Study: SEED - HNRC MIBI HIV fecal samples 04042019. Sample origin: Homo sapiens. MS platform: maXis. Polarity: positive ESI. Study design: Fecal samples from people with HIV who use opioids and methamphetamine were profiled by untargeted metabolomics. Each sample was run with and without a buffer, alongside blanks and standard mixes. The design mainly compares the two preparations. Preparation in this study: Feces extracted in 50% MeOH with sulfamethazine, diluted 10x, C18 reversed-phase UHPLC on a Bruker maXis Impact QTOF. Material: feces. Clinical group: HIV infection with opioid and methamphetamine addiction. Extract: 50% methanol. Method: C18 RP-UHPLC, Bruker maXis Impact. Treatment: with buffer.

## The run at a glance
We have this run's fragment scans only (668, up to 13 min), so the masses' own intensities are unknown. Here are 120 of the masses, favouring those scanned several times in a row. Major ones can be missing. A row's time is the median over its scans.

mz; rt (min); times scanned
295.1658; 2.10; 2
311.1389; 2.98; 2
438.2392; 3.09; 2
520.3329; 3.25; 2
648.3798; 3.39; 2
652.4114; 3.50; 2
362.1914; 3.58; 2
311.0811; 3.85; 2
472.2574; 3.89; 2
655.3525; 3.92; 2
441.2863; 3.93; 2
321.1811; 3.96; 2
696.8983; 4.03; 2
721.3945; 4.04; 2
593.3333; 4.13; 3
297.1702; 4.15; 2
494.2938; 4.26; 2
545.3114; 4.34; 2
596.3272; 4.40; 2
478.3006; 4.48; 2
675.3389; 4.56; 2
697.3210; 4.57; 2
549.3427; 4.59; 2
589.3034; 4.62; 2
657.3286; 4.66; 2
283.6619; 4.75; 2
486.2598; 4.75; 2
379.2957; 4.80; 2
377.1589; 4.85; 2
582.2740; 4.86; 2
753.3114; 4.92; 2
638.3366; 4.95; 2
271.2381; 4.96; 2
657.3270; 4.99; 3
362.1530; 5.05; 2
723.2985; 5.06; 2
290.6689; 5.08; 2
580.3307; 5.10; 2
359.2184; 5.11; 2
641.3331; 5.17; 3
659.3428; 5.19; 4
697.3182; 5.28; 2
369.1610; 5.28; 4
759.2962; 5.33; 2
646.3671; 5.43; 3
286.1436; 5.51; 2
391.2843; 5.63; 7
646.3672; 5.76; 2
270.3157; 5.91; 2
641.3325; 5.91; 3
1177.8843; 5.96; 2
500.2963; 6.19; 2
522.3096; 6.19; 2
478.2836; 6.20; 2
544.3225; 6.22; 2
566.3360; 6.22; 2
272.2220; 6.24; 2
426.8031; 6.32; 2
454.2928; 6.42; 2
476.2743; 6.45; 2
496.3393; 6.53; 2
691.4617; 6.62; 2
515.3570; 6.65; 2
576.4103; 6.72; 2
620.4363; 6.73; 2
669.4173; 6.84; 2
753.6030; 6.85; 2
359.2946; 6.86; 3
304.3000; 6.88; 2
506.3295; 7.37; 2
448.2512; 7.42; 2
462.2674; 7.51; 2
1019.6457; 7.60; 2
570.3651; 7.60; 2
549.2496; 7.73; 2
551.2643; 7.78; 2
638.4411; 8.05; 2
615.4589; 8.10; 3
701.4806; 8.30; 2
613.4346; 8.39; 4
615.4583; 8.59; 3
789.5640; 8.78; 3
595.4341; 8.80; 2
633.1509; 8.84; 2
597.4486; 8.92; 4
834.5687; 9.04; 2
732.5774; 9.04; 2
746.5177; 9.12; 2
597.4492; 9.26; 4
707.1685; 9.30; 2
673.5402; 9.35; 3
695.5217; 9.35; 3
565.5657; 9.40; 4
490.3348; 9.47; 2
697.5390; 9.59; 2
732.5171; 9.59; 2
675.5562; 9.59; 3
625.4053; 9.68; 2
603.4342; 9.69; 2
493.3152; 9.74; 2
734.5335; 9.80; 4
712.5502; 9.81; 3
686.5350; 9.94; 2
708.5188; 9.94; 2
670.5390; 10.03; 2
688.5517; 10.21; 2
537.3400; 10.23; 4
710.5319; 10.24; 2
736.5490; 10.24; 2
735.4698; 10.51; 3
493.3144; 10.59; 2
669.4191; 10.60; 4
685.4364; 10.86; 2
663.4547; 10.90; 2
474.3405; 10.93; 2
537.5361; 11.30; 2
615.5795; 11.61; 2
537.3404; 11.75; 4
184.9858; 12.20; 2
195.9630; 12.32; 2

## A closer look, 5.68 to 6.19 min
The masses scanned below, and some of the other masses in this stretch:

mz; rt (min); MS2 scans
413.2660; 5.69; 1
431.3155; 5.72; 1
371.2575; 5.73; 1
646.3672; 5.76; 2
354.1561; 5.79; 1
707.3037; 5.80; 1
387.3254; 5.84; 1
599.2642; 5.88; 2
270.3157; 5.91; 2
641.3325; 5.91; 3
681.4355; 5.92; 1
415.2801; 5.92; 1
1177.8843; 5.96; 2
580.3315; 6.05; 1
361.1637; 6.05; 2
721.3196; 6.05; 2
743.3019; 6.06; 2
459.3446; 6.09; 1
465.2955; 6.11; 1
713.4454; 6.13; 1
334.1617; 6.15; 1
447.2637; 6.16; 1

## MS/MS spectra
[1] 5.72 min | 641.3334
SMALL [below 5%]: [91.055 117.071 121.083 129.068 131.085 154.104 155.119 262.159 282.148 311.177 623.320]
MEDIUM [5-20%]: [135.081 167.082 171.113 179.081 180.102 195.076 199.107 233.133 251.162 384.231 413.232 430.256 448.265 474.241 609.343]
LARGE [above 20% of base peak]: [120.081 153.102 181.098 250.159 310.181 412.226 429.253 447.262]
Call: Assigned ions: 447.262 C23H35N4O5+, 429.253 C28H33N2O2+, 310.181 C20H24NO2+, 250.159 C18H20N+, 153.102 C8H13N2O+, 120.081 C8H10N+. [M+H]+ of C37H44N4O6; a weak lead is Cc1cccc(C)c1OCC(=O)NC(Cc1ccccc1)C(O)CC(Cc1ccccc1)NC(=O)C(C(C)C)n1ccc(=O)[nH]c1=O or something close to it. Estimated probability 0.51.
Ranked candidates for C37H44N4O6 [M+H]+:
  Cc1cccc(C)c1OCC(=O)NC(Cc1ccccc1)C(O)CC(Cc1ccccc1)NC(=O)C(C(C)C)n1ccc(=O)[nH]c1=O: 0.40
  none of these: 0.60

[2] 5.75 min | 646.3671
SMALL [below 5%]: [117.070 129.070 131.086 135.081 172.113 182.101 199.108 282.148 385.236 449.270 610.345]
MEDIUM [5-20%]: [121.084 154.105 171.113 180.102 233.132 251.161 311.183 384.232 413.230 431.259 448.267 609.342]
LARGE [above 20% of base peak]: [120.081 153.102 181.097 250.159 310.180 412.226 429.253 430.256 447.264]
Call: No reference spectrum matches. No formula scored well. Low-mass fragments fit 171.113 C8H15N2O2+, 153.102 C8H13N2O+, 120.081 C8H10N+. Often a marker: 120.081 (phenylalanine immonium); isomers are possible.

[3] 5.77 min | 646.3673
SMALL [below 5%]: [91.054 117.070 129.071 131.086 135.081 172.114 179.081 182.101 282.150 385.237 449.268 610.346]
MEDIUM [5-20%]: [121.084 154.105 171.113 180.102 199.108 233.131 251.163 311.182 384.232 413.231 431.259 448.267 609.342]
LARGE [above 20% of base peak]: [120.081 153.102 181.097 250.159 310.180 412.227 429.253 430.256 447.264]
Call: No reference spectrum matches. No formula scored well. Low-mass fragments fit 171.113 C8H15N2O2+, 153.102 C8H13N2O+, 120.081 C8H10N+. Often a marker: 120.081 (phenylalanine immonium); isomers are possible.

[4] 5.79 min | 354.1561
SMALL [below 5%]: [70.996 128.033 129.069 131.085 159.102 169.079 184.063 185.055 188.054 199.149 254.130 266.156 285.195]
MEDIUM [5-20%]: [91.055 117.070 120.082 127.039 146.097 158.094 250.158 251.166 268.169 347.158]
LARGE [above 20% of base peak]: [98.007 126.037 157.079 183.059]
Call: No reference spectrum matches. No formula scored well. Low-mass fragments fit 117.070 C9H9+, 91.055 C7H7+.

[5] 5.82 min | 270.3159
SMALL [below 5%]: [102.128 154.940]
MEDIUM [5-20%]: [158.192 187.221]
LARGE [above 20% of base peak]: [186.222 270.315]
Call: Fragment formulas: 186.222 C12H28N+, 102.128 C6H16N+. The ion is C18H40N+. Estimated probability 1.00. Likely class: Organonitrogen compounds.

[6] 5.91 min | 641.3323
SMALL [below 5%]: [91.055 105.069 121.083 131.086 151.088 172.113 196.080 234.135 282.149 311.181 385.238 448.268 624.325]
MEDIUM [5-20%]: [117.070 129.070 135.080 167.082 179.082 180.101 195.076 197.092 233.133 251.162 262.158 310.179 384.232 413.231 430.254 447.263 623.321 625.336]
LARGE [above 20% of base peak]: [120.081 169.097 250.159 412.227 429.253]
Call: Fragments: 250.159 C18H20N+, 169.097 C8H13N2O2+. [M+H]+ of C37H44N4O6; a weak lead is Cc1cccc(C)c1OCC(=O)NC(Cc1ccccc1)C(O)CC(Cc1ccccc1)NC(=O)C(C(C)C)n1ccc(=O)[nH]c1=O or something close to it. Estimated probability 0.51.
Ranked candidates for C37H44N4O6 [M+H]+:
  Cc1cccc(C)c1OCC(=O)NC(Cc1ccccc1)C(O)CC(Cc1ccccc1)NC(=O)C(C(C)C)n1ccc(=O)[nH]c1=O: 0.40
  none of these: 0.60

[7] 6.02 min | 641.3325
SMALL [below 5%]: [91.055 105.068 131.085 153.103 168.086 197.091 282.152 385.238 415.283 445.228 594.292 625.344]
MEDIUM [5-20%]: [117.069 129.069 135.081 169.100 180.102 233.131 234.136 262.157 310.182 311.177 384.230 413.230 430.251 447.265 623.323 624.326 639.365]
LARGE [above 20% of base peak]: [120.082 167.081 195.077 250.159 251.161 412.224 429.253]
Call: Assigned product ions: 412.224 C23H30N3O4+, 250.159 C18H20N+, 195.077 C9H11N2O3+, 167.081 C8H11N2O2+. [M+H]+ of C37H44N4O6; a weak lead is Cc1cccc(C)c1OCC(=O)NC(Cc1ccccc1)C(O)CC(Cc1ccccc1)NC(=O)C(C(C)C)n1ccc(=O)[nH]c1=O or something close to it. Estimated probability 0.51.
Ranked candidates for C37H44N4O6 [M+H]+:
  Cc1cccc(C)c1OCC(=O)NC(Cc1ccccc1)C(O)CC(Cc1ccccc1)NC(=O)C(C(C)C)n1ccc(=O)[nH]c1=O: 0.40
  none of these: 0.60

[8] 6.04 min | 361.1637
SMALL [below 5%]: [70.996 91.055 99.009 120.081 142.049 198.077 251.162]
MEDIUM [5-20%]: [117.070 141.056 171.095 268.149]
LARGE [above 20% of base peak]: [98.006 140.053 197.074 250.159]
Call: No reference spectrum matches. Tentative formulas, best first: C12H29N2O8S+ 0.11. Low-mass fragments fit 117.070 C9H9+.

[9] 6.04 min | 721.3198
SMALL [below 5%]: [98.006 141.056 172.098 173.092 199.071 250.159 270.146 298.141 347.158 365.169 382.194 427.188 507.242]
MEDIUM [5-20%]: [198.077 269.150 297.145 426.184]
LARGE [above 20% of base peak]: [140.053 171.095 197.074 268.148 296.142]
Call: Assigned product ions: 426.184 C15H32N5O5S2+, 270.146 C12H20N3O4+, 268.148 C13H22N3OS+, 197.074 C9H13N2OS+, 171.095 C8H15N2S+, 140.053 C7H10NS+. C37H48N6O5S2, seen as [M+H]+. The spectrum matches Ritonavir, C(C)(C)c1nc(CN(C)C(=O)NC(C(=O)NC(Cc2ccccc2)CC(O)C(Cc2ccccc2)NC(=O)OCc2cncs2)C(C)C)cs1 (MSI level 2). (Organic acids and derivatives > Carboxylic acids and derivatives)

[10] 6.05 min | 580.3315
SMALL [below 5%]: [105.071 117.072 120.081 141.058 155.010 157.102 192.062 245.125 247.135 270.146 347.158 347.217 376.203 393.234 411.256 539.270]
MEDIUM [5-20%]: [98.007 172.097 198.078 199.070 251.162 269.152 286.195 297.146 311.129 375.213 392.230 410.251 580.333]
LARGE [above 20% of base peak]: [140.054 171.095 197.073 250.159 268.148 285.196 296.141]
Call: [M+H]+ of C32H45N5O3S; a weak lead is CC(C)c1nc(CN(C)C(=O)NC(C(=O)NC(Cc2ccccc2)CC(O)C(N)Cc2ccccc2)C(C)C)cs1 or something close to it. Estimated probability 0.52. Likely class: Carboxylic acids and derivatives.
Ranked candidates for C32H45N5O3S [M+H]+:
  CC(C)c1nc(CN(C)C(=O)NC(C(=O)NC(Cc2ccccc2)CC(O)C(N)Cc2ccccc2)C(C)C)cs1: 0.46
  none of these: 0.54

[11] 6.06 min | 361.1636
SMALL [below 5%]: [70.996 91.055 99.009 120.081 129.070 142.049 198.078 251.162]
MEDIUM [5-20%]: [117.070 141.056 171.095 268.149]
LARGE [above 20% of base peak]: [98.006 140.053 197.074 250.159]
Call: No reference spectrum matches. Tentative formulas, best first: C12H29N2O8S+ 0.12. Low-mass fragments fit 117.070 C9H9+.

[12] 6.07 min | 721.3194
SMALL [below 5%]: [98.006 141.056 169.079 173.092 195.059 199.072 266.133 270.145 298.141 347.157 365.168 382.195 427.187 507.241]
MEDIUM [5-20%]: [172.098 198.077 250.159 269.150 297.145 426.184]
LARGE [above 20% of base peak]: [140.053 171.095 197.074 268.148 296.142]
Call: Assigned ions: 270.145 C12H20N3O4+, 268.148 C13H22N3OS+, 197.074 C9H13N2OS+, 171.095 C8H15N2S+, 169.079 C8H13N2S+, 140.053 C7H10NS+. C37H48N6O5S2, seen as [M+H]+. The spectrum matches Ritonavir, CC(C)c1nc(CN(C)C(=O)NC(C(=O)NC(Cc2ccccc2)CC(O)C(Cc2ccccc2)NC(=O)OCc2cncs2)C(C)C)cs1 (MSI level 2). Class: Organic acids and derivatives / Carboxylic acids and derivatives.

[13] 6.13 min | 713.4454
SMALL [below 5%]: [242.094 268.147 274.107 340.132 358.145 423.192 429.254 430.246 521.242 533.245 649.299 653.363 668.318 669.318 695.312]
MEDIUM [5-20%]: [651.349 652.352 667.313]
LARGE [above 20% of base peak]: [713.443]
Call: Best ion formula, uncertain: C36H66NaO12+. This ion alone may not settle the call.

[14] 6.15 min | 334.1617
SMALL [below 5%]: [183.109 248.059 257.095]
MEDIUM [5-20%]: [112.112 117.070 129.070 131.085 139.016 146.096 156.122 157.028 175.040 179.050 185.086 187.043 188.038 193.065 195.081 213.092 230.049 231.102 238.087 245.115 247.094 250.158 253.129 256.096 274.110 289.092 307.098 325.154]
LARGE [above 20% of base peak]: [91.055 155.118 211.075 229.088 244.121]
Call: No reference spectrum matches. No formula scored well. Low-mass fragments fit 155.118 C8H15N2O+, 146.096 C10H12N+, 129.070 C10H9+, 117.070 C9H9+, 91.055 C7H7+. Often a marker: 91.055 (benzyl or tropylium); isomers are possible.

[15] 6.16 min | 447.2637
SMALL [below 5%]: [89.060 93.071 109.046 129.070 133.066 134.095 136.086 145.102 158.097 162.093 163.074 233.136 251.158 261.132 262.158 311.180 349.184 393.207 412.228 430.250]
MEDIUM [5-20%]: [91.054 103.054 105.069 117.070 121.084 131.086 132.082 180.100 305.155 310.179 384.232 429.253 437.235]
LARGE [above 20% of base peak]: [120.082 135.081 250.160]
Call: Assigned product ions: 250.160 C18H20N+, 120.082 C8H10N+. Tentatively Cc1cccc(C)c1OCC(=O)NC(Cc1ccccc1)C(O)CC(N)Cc1ccccc1 (C28H34N2O3, [M+H]+). Estimated probability 0.65. Likely class: Benzene and substituted derivatives.
Ranked candidates for C28H34N2O3 [M+H]+:
  Cc1cccc(C)c1OCC(=O)NC(Cc1ccccc1)C(O)CC(N)Cc1ccccc1: 0.65
  Cc1cccc(C)c1OCC(=O)NC(Cc1ccccc1)CC(O)C(N)Cc1ccccc1: 0.08
  none of these: 0.27

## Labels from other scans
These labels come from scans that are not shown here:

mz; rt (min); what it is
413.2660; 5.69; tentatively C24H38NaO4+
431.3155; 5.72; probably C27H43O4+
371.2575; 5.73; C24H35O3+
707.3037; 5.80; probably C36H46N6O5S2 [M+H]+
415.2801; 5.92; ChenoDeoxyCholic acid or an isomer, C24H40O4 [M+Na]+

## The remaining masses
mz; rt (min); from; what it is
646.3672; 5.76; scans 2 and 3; no label
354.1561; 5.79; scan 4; no label
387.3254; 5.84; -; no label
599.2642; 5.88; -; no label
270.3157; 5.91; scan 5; C18H40N+
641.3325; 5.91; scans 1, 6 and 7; tentatively Cc1cccc(C)c1OCC(=O)NC(Cc1ccccc1)C(O)CC(Cc1ccccc1)NC(=O)C(C(C)C)n1ccc(=O)[nH]c1=O or an isomer, C37H44N4O6 [M+H]+
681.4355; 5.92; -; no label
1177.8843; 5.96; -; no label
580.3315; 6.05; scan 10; tentatively CC(C)c1nc(CN(C)C(=O)NC(C(=O)NC(Cc2ccccc2)CC(O)C(N)Cc2ccccc2)C(C)C)cs1 or an isomer, C32H45N5O3S [M+H]+
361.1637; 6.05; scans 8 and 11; no label
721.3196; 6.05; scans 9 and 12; putatively Ritonavir, C37H48N6O5S2 [M+H]+
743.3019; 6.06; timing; probably [M+Na]+ of the molecule that gives 721.3196 (putatively Ritonavir)
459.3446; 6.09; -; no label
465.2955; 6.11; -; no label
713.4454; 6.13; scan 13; tentatively C36H66NaO12+
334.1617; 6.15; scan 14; no label
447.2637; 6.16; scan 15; tentatively Cc1cccc(C)c1OCC(=O)NC(Cc1ccccc1)C(O)CC(N)Cc1ccccc1, C28H34N2O3 [M+H]+

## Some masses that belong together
- At 6.05 min, 2 masses probably come from one molecule, putatively Ritonavir (C37H48N6O5S2): 721.3196 [M+H]+ and 743.3019 [M+Na]+.